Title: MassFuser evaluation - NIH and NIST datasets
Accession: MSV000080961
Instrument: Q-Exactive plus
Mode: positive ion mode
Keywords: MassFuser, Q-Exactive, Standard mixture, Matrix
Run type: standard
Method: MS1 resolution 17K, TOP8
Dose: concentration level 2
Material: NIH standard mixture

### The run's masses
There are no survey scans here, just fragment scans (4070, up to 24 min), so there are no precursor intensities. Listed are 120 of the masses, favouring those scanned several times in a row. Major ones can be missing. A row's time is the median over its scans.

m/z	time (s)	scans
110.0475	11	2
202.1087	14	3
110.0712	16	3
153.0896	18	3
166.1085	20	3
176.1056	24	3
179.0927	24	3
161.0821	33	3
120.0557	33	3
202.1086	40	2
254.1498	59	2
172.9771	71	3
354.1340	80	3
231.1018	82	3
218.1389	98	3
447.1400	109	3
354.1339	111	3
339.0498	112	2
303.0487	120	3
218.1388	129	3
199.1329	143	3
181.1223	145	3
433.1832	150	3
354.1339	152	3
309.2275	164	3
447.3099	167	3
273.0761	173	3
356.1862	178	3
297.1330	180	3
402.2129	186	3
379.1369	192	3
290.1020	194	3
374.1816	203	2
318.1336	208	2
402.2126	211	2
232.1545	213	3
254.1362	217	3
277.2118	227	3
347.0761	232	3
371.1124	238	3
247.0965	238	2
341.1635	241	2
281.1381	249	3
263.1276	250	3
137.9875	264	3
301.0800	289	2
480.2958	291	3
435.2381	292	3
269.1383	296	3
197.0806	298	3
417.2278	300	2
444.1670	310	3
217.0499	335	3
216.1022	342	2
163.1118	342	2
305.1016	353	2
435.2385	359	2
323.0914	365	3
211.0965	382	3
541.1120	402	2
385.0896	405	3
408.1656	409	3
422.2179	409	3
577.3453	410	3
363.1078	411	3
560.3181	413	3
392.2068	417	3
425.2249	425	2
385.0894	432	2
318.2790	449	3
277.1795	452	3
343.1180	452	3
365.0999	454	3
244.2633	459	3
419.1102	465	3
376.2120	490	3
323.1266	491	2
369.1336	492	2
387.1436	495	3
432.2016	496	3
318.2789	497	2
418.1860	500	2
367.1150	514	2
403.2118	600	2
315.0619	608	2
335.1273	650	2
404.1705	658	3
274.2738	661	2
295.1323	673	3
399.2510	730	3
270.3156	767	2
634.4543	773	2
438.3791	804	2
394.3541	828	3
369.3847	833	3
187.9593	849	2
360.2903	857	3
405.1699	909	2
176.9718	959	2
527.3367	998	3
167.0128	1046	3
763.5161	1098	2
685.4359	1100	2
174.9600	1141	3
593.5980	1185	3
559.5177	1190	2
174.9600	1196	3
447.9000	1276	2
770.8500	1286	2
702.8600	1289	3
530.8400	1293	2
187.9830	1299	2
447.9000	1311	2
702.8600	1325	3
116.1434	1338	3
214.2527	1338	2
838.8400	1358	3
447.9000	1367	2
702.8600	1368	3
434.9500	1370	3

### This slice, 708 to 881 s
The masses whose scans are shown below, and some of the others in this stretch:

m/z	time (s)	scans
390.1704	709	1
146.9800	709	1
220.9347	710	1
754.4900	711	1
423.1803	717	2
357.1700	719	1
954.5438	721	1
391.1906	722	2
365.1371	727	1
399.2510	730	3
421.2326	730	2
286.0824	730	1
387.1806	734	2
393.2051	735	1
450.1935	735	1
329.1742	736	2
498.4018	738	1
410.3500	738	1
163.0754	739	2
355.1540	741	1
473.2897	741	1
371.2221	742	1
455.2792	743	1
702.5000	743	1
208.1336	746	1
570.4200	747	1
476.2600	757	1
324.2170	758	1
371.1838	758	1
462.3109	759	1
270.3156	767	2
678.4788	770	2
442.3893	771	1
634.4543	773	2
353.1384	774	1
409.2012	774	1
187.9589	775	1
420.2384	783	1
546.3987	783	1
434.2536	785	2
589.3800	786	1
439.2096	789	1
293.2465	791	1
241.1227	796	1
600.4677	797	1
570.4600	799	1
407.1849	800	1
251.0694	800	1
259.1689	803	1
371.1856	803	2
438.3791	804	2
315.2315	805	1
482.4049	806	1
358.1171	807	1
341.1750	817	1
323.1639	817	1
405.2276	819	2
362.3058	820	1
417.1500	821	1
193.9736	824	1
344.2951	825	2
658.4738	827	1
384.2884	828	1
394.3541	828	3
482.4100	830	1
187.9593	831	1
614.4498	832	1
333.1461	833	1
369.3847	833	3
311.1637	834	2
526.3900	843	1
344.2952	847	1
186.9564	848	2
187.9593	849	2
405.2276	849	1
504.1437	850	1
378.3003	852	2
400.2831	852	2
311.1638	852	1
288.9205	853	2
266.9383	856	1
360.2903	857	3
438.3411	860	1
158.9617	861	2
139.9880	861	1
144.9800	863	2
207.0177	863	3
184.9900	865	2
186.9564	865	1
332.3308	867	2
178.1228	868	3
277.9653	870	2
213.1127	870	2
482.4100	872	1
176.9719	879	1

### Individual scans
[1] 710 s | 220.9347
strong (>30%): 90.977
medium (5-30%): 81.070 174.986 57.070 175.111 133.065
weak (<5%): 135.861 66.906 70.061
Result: No confident match or formula.

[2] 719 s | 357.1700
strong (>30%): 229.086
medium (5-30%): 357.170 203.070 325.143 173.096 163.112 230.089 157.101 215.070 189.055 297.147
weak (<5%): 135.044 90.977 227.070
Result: Level 3: related to the [M+H]+ ion of a known compound, C=CC(C)(CC1CC(C)C(=O)O1)c1c(O)c2c(C)cccc2oc1=O, with +CH2 (+14.0157 Da). Ion C21H25O5+, neutral C21H24O5. The formula is firmer than the structure.
Peak formulas, by exact mass: 357.170 = C21H25O5+ (precursor); 325.143 = C20H21O4+; 229.086 = C14H13O3+; 227.070 = C14H11O3+; 215.070 = C13H11O3+; 203.070 = C12H11O3+; 189.055 = C11H9O3+; 173.096 = C12H13O+; 163.112 = C11H15O+; 157.101 = C12H13+; 135.044 = C8H7O2+

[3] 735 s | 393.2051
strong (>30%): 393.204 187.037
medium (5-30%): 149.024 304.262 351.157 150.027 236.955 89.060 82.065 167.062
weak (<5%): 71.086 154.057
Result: C23H30NaO4+; most likely C23H30O4 as [M+Na]+. No structure assigned.
Peak formulas, by exact mass: 393.204 = C23H30NaO4+ (precursor); 351.157 = C20H24NaO4+; 187.037 = C9H8NaO3+; 149.024 = C8H5O3+; 71.086 = C5H11+

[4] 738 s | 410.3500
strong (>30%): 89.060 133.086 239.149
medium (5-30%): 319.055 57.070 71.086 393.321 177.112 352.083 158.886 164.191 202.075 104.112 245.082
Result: Tentatively 2-[2-[2-[2-(2-undecoxyethoxy)ethoxy]ethoxy]ethoxy]ethanol, CCCCCCCCCCCOCCOCCOCCOCCOCCO or a related isomer (C21H44O6, [M+NH4]+). Likely class: Organooxygen compounds.
Peak formulas, by exact mass: 393.321 = C21H45O6+; 239.149 = C10H23O6+; 71.086 = C5H11+; 57.070 = C4H9+

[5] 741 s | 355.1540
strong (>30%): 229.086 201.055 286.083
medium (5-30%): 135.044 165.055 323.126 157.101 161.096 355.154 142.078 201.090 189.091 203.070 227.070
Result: C21H23O5+; most likely C21H22O5 as [M+H]+. No structure assigned. Likely class: Coumarins and derivatives.
Peak formulas, by exact mass: 355.154 = C21H23O5+ (precursor); 286.083 = C16H14O5+•; 229.086 = C14H13O3+; 227.070 = C14H11O3+; 203.070 = C12H11O3+; 201.055 = C12H9O3+; 189.091 = C12H13O2+; 165.055 = C9H9O3+; 161.096 = C11H13O+; 157.101 = C12H13+; 142.078 = C11H10+•; 135.044 = C8H7O2+

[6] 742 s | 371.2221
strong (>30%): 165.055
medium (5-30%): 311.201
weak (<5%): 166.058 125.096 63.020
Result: Ion formula probably C23H31O4+.
Peak formulas, by exact mass: 311.201 = C21H27O2+; 165.055 = C9H9O3+

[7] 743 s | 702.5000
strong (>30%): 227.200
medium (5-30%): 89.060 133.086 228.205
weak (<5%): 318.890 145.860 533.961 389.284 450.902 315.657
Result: Likely CCCCCCCCCCCC(=O)OCCOCCOCCOCCOCCOCCOCCOCCOCCOCCOCCO or a close isomer (C34H68O13, [M+NH4]+). Likely class: Fatty Acyls.
Peak formulas, by exact mass: 227.200 = C14H27O2+; 133.086 = C6H13O3+; 89.060 = C4H9O2+

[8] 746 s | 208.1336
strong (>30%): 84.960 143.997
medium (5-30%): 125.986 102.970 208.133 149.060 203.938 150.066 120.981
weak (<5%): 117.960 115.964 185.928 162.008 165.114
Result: Ion formula probably C12H18NO2+. Much of the strong signal is not assigned to this ion.

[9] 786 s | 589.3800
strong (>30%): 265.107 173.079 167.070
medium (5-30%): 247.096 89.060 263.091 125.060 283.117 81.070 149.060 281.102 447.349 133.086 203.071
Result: By mass alone: 133.086 C6H13O3+, 89.060 C4H9O2+, 81.070 C6H9+. Tentative formulas, best first: C28H53N4O9+ 0.20.

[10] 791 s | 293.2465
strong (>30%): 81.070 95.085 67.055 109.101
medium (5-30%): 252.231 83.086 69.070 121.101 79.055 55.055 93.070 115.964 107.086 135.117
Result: The ion is C19H33O2+. Likely class: Fatty Acyls.
Peak formulas, by exact mass: 135.117 = C10H15+; 121.101 = C9H13+; 109.101 = C8H13+; 107.086 = C8H11+; 95.085 = C7H11+; 93.070 = C7H9+; 83.086 = C6H11+; 81.070 = C6H9+; 79.055 = C6H7+; 69.070 = C5H9+; 67.055 = C5H7+; 55.055 = C4H7+

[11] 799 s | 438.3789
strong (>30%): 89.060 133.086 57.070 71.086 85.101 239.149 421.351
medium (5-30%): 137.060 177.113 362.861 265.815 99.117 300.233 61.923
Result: C23H52NO6+; most likely C23H48O6 as [M+NH4]+. No structure assigned. Likely class: Organooxygen compounds.
Peak formulas, by exact mass: 421.351 = C23H49O6+; 239.149 = C10H23O6+; 137.060 = C8H9O2+; 99.117 = C7H15+; 85.101 = C6H13+; 71.086 = C5H11+; 57.070 = C4H9+

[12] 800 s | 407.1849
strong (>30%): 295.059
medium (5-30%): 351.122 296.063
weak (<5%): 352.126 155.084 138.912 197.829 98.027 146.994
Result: C25H27O5+; most likely C25H26O5 as [M+H]+. No structure assigned. Likely class: Isoflavonoids.
Peak formulas, by exact mass: 351.122 = C21H19O5+; 295.059 = C17H11O5+

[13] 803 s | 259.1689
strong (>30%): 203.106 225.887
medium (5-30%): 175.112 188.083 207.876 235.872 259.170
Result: The ion is C17H23O2+.
Peak formulas, by exact mass: 259.170 = C17H23O2+ (precursor); 203.106 = C13H15O2+; 188.083 = C12H12O2+•; 175.112 = C12H15O+

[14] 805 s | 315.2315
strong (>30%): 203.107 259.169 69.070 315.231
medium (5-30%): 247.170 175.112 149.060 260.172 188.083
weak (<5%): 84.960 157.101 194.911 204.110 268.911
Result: The ion is C21H31O2+.
Candidates for C21H30O2 [M+H]+, with the chance of each: CCCCCc1cc(O)c2c(c1)OC(C)(C)C1=C2CC(C)CC1 (0.04); 2,4,6-tris(3-methylbut-2-enyl)benzene-1,3-diol, CC(C)=CCc1cc(CC=C(C)C)c(O)c(CC=C(C)C)c1O (0.04); 2,3,5-tris(3-methylbut-2-enyl)benzene-1,4-diol, CC(C)=CCc1cc(O)c(CC=C(C)C)c(CC=C(C)C)c1O (0.04); something else (0.88)
Peak formulas, by exact mass: 315.231 = C21H31O2+ (precursor); 259.169 = C17H23O2+; 247.170 = C16H23O2+; 203.107 = C13H15O2+; 175.112 = C12H15O+; 149.060 = C9H9O2+; 69.070 = C5H9+

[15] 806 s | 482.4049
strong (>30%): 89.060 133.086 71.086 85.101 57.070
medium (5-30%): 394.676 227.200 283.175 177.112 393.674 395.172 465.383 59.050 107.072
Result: C25H56NO7+; most likely C25H52O7 as [M+NH4]+. No structure assigned. Likely class: Organooxygen compounds.
Peak formulas, by exact mass: 283.175 = C12H27O7+; 227.200 = C14H27O2+; 85.101 = C6H13+; 71.086 = C5H11+; 59.050 = C3H7O+; 57.070 = C4H9+

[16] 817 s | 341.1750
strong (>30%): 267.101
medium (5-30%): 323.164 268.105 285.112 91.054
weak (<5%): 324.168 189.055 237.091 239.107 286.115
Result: Neutral formula C21H24O4 ([M+H]+); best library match 2-hydroxy-4-methoxy-3-(3-methylbut-2-enyl)-6-(2-phenylethyl)benzoic acid, SMILES O(C)c1cc(CCc2ccccc2)c(C(=O)O)c(O)c1CC=C(C)C. Belongs to Phenylpropanoids and polyketides / Stilbenes.
Peak formulas, by exact mass: 323.164 = C21H23O3+; 285.112 = C17H17O4+ from *Cc1c(OC)cc(CCc2ccccc2)c(C(=O)O)c1O; 267.101 = C17H15O3+; 239.107 = C16H15O2+; 237.091 = C16H13O2+; 189.055 = C11H9O3+; 91.054 = C7H7+ benzyl/tropylium

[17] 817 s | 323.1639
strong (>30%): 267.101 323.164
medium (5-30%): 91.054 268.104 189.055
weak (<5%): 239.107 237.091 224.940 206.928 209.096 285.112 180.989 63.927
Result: Elutes with scan 16, and the two masses fit one molecule, C21H24O4, as [M+H]+ there and [M+H-H2O]+ here. That would make the ion C21H23O3+.
Peak formulas, by exact mass: 323.164 = C21H23O3+ (precursor); 267.101 = C17H15O3+; 189.055 = C11H9O3+; 91.054 = C7H7+

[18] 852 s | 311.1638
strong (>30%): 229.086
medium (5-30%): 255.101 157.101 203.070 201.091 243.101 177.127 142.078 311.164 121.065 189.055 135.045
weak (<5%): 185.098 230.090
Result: Neutral formula C20H22O3 ([M+H]+); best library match 4-ethenyl-4,10-dimethyl-2-(2-methylprop-1-enyl)-2,3-dihydropyrano[3,2-c]chromen-5-one, SMILES C=CC1(C)CC(C=C(C)C)Oc2c1c(=O)oc1cccc(C)c21. Belongs to Phenylpropanoids and polyketides / Coumarins and derivatives.
Peak formulas, by exact mass: 311.164 = C20H23O3+ (precursor); 255.101 = C16H15O3+ from *C1CC(C)(C=C)c2c(c3c(C)cccc3oc2=O)O1; 243.101 = C15H15O3+; 229.086 = C14H13O3+; 203.070 = C12H11O3+; 201.091 = C13H13O2+; 189.055 = C11H9O3+; 177.127 = C12H17O+; 157.101 = C12H13+; 135.045 = C8H7O2+; 121.065 = C8H9O+

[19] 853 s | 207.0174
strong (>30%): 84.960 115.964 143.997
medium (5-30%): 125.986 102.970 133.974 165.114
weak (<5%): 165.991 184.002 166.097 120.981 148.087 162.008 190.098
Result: Likely inorganic or metal-containing ion.

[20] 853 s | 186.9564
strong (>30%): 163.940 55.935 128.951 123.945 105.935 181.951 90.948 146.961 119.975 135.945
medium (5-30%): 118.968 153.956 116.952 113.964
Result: Likely inorganic or metal-containing ion.

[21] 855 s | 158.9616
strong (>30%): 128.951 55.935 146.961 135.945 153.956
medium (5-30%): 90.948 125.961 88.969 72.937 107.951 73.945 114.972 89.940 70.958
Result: Likely salt cluster ion.

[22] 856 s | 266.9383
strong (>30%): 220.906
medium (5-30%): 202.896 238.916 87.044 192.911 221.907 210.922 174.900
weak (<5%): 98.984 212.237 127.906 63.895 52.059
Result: Likely inorganic or metal-containing ion.

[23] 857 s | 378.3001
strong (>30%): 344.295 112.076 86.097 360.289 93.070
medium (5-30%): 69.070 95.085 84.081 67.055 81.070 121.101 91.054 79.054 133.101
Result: The ion is C23H40NO3+.
Peak formulas, by exact mass: 360.289 = C23H38NO2+; 133.101 = C10H13+; 121.101 = C9H13+; 112.076 = C6H10NO+; 95.085 = C7H11+; 93.070 = C7H9+; 91.054 = C7H7+; 86.097 = C5H12N+; 84.081 = C5H10N+; 81.070 = C6H9+; 79.054 = C6H7+; 69.070 = C5H9+; 67.055 = C5H7+

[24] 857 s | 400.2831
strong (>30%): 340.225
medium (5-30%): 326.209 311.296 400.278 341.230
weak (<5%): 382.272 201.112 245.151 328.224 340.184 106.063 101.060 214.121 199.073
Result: Tentatively the lipid FA 18:3;O2 amide of piperidine (C23H39NO3, [M+Na]+). This ion alone may not settle the call.
Peak formulas, by exact mass: 400.278 = C23H39NNaO3+ (precursor); 382.272 = C23H37NNaO2+; 340.225 = C20H31NNaO2+; 326.209 = C19H29NNaO2+

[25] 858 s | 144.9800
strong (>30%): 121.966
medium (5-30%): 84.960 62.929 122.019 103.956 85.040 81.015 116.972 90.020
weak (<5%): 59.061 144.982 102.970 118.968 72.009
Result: Likely inorganic or metal-containing ion.

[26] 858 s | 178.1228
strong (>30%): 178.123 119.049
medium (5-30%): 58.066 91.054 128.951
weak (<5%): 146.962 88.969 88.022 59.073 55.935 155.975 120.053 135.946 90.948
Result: The ion is C11H16NO+.
Candidates for C11H16NO [M]+, with the chance of each: (3-formylphenyl)methyl-trimethylazanium, C[N+](C)(C)Cc1cccc(C=O)c1 (0.34); (2-formylphenyl)methyl-trimethylazanium, C[N+](C)(C)Cc1ccccc1C=O (0.27); trimethyl(phenacyl)azanium, C[N+](C)(C)CC(=O)c1ccccc1 (0.16); (4-formylphenyl)methyl-trimethylazanium, C[N+](C)(C)Cc1ccc(C=O)cc1 (0.04); something else (0.19)
Peak formulas, by exact mass: 178.123 = C11H16NO+ (precursor); 119.049 = C8H7O+; 91.054 = C7H7+; 58.066 = C3H8N+

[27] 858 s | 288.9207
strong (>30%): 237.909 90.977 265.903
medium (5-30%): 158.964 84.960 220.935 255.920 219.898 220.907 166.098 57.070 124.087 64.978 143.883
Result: Likely inorganic or metal-containing ion.

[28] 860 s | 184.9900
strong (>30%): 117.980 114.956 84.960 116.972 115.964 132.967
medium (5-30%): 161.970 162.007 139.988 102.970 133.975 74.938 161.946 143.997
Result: Likely inorganic or metal-containing ion.

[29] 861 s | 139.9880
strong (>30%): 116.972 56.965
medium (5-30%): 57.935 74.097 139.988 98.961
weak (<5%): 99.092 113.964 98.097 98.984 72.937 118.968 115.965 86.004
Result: Likely inorganic or metal-containing ion.

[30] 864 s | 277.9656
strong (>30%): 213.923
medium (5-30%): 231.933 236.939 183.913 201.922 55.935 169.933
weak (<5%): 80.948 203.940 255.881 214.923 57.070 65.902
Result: Likely inorganic or metal-containing ion.

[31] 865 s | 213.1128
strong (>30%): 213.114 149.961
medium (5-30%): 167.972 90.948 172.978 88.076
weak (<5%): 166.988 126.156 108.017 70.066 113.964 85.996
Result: Likely inorganic or metal-containing ion.

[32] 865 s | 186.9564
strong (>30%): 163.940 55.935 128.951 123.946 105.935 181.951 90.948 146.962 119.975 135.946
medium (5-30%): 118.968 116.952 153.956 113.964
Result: Likely inorganic or metal-containing ion.

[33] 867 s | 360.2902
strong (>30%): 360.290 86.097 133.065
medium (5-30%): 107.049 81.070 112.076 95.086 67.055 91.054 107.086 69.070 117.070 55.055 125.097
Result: Tentatively the lipid FA 18:4;O amide of piperidine (C23H37NO2, [M+H]+).
Peak formulas, by exact mass: 360.290 = C23H38NO2+ (precursor); 133.065 = C9H9O+; 125.097 = C8H13O+; 117.070 = C9H9+; 112.076 = C6H10NO+; 107.086 = C8H11+; 107.049 = C7H7O+; 95.086 = C7H11+; 91.054 = C7H7+; 86.097 = C5H12N+; 81.070 = C6H9+; 69.070 = C5H9+; 67.055 = C5H7+; 55.055 = C4H7+

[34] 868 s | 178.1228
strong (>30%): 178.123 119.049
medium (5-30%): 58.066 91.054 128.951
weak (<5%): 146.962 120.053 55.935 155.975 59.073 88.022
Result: The ion is C11H16NO+. Likely class: Benzene and substituted derivatives.
Candidates for C11H16NO [M]+, with the chance of each: (3-formylphenyl)methyl-trimethylazanium, C[N+](C)(C)Cc1cccc(C=O)c1 (0.34); (2-formylphenyl)methyl-trimethylazanium, C[N+](C)(C)Cc1ccccc1C=O (0.27); trimethyl(phenacyl)azanium, C[N+](C)(C)CC(=O)c1ccccc1 (0.16); (4-formylphenyl)methyl-trimethylazanium, C[N+](C)(C)Cc1ccc(C=O)cc1 (0.04); something else (0.19)
Peak formulas, by exact mass: 178.123 = C11H16NO+ (precursor); 119.049 = C8H7O+; 91.054 = C7H7+; 58.066 = C3H8N+

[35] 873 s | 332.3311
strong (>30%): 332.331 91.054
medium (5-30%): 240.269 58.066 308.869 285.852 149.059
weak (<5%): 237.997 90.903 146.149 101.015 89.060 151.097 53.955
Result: [M]+ of C23H42N: Benzyl-dimethyl-tetradecylammonium, CCCCCCCCCCCCCC[N+](C)(C)Cc1ccccc1, or an isomer much like it. Likely class: Benzene and substituted derivatives.
Peak formulas, by exact mass: 332.331 = C23H42N+ (precursor); 240.269 = C16H34N+; 91.054 = C7H7+; 58.066 = C3H8N+

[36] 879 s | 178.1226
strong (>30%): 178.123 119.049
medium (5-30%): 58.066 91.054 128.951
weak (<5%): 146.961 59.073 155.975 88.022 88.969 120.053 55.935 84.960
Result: The ion is C11H16NO+.
Candidates for C11H16NO [M]+, with the chance of each: (3-formylphenyl)methyl-trimethylazanium, C[N+](C)(C)Cc1cccc(C=O)c1 (0.34); (2-formylphenyl)methyl-trimethylazanium, C[N+](C)(C)Cc1ccccc1C=O (0.27); trimethyl(phenacyl)azanium, C[N+](C)(C)CC(=O)c1ccccc1 (0.16); (4-formylphenyl)methyl-trimethylazanium, C[N+](C)(C)Cc1ccc(C=O)cc1 (0.04); something else (0.19)
Peak formulas, by exact mass: 178.123 = C11H16NO+ (precursor); 119.049 = C8H7O+; 91.054 = C7H7+; 58.066 = C3H8N+

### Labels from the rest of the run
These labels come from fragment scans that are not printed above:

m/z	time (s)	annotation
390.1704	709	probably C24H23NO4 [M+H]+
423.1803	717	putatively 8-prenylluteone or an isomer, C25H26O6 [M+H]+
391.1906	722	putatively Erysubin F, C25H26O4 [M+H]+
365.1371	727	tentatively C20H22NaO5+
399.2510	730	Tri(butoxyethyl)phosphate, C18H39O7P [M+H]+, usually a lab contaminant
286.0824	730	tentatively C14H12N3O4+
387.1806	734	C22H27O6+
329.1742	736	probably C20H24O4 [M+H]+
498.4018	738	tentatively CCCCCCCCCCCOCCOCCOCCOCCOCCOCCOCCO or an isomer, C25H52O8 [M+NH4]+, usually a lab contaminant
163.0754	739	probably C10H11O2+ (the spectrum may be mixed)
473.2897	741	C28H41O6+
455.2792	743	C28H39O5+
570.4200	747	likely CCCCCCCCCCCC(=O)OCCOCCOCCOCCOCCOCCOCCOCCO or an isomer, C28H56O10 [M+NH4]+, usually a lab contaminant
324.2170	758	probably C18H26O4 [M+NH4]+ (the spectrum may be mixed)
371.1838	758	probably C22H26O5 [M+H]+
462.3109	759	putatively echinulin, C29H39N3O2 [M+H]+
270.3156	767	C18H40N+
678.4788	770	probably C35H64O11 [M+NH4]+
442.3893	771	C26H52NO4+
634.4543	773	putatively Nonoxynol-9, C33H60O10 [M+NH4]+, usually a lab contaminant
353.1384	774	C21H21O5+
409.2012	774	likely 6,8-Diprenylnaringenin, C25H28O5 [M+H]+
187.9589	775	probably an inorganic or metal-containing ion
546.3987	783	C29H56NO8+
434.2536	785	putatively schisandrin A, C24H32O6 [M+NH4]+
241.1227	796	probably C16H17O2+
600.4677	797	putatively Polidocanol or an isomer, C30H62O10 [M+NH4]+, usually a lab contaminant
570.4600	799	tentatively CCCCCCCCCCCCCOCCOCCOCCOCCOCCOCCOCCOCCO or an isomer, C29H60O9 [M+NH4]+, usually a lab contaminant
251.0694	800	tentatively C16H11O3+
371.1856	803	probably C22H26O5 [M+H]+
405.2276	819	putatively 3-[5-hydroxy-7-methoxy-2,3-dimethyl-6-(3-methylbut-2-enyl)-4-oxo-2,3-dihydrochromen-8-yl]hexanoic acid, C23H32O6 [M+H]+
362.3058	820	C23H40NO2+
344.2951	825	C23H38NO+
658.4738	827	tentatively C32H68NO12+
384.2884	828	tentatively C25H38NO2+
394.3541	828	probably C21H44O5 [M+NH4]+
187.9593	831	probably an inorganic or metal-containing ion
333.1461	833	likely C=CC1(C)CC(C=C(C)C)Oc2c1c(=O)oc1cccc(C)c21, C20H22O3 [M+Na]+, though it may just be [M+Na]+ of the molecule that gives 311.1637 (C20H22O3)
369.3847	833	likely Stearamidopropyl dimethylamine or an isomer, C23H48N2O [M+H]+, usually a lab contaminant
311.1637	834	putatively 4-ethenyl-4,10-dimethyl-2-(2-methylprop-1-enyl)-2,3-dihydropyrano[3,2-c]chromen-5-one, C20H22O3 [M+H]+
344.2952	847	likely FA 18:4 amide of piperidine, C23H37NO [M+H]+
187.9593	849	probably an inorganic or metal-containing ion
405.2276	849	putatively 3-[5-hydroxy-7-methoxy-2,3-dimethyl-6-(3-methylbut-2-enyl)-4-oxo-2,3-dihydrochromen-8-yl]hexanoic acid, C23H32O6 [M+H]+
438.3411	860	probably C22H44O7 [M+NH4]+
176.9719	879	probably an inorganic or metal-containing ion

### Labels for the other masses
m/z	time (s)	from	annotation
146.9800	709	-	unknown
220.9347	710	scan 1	unknown
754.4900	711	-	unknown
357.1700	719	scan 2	probably C21H24O5 [M+H]+
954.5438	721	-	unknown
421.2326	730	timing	probably [M+Na]+ of the molecule that gives 399.2510 (Tri(butoxyethyl)phosphate), usually a lab contaminant
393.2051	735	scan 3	probably C23H30O4 [M+Na]+
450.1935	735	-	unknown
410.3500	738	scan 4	tentatively 2-[2-[2-[2-(2-undecoxyethoxy)ethoxy]ethoxy]ethoxy]ethanol or an isomer, C21H44O6 [M+NH4]+, usually a lab contaminant
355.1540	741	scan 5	probably C21H22O5 [M+H]+
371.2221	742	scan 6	tentatively C23H31O4+
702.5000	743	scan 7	likely CCCCCCCCCCCC(=O)OCCOCCOCCOCCOCCOCCOCCOCCOCCOCCOCCO or an isomer, C34H68O13 [M+NH4]+, usually a lab contaminant
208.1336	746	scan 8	tentatively C12H18NO2+ (the spectrum may be mixed)
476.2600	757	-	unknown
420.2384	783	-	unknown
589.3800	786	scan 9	unknown
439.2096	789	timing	probably [M+Na]+ of the molecule that gives 434.2536 (putatively schisandrin A)
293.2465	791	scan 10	C19H33O2+
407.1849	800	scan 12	probably C25H26O5 [M+H]+
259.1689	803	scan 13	C17H23O2+
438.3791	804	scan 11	probably C23H48O6 [M+NH4]+
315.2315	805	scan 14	C21H31O2+
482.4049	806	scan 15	probably C25H52O7 [M+NH4]+
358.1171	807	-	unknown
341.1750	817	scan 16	putatively 2-hydroxy-4-methoxy-3-(3-methylbut-2-enyl)-6-(2-phenylethyl)benzoic acid, C21H24O4 [M+H]+
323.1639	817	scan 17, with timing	probably [M+H-H2O]+ of the molecule that gives 341.1750 (C21H24O4)
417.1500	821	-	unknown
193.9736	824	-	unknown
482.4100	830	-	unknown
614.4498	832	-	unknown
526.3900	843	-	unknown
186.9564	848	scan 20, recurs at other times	probably an inorganic or metal-containing ion (perhaps background, or a peak's tail)
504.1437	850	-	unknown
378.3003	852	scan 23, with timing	probably [M+H]+ of the molecule that gives 400.2831 (tentatively FA 18:3;O2 amide of piperidine)
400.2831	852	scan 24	tentatively FA 18:3;O2 amide of piperidine, C23H39NO3 [M+Na]+
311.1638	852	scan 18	putatively 4-ethenyl-4,10-dimethyl-2-(2-methylprop-1-enyl)-2,3-dihydropyrano[3,2-c]chromen-5-one, C20H22O3 [M+H]+
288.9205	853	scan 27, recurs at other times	probably an inorganic or metal-containing ion (perhaps background, or a peak's tail)
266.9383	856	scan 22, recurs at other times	probably an inorganic or metal-containing ion (perhaps background, or a peak's tail)
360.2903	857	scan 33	tentatively FA 18:4;O amide of piperidine, C23H37NO2 [M+H]+
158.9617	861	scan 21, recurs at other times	probably a salt cluster ion (perhaps background, or a peak's tail)
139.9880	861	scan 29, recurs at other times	probably an inorganic or metal-containing ion (perhaps background, or a peak's tail)
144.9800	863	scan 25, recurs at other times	probably an inorganic or metal-containing ion (perhaps background, or a peak's tail)
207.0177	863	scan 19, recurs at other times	probably an inorganic or metal-containing ion (perhaps background, or a peak's tail)
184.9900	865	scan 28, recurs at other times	probably an inorganic or metal-containing ion (perhaps background, or a peak's tail)
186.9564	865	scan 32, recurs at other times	probably an inorganic or metal-containing ion (perhaps background, or a peak's tail)
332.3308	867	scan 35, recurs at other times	Benzyl-dimethyl-tetradecylammonium or an isomer, C23H42N [M]+, usually a lab contaminant (perhaps background, or a peak's tail)
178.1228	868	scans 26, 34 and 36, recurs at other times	C11H16NO+ (perhaps background, or a peak's tail)
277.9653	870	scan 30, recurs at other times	probably an inorganic or metal-containing ion (perhaps background, or a peak's tail)
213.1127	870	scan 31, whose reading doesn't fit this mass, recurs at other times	unknown (perhaps background, or a peak's tail)
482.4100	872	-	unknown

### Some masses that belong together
- At 730 s, 2 masses probably come from one molecule, Tri(butoxyethyl)phosphate (C18H39O7P), usually a lab contaminant: 399.2510 [M+H]+ and 421.2326 [M+Na]+.
- At 785 s, 2 masses probably come from one molecule, putatively schisandrin A (C24H32O6): 434.2536 [M+NH4]+ and 439.2096 [M+Na]+.
- At 817 s, 2 masses probably come from one molecule, putatively 2-hydroxy-4-methoxy-3-(3-methylbut-2-enyl)-6-(2-phenylethyl)benzoic acid (C21H24O4): 341.1750 [M+H]+ and 323.1639 [M+H-H2O]+.
- At 852 s, 2 masses probably come from one molecule, tentatively FA 18:3;O2 amide of piperidine (C23H39NO3): 400.2831 [M+Na]+ and 378.3003 [M+H]+.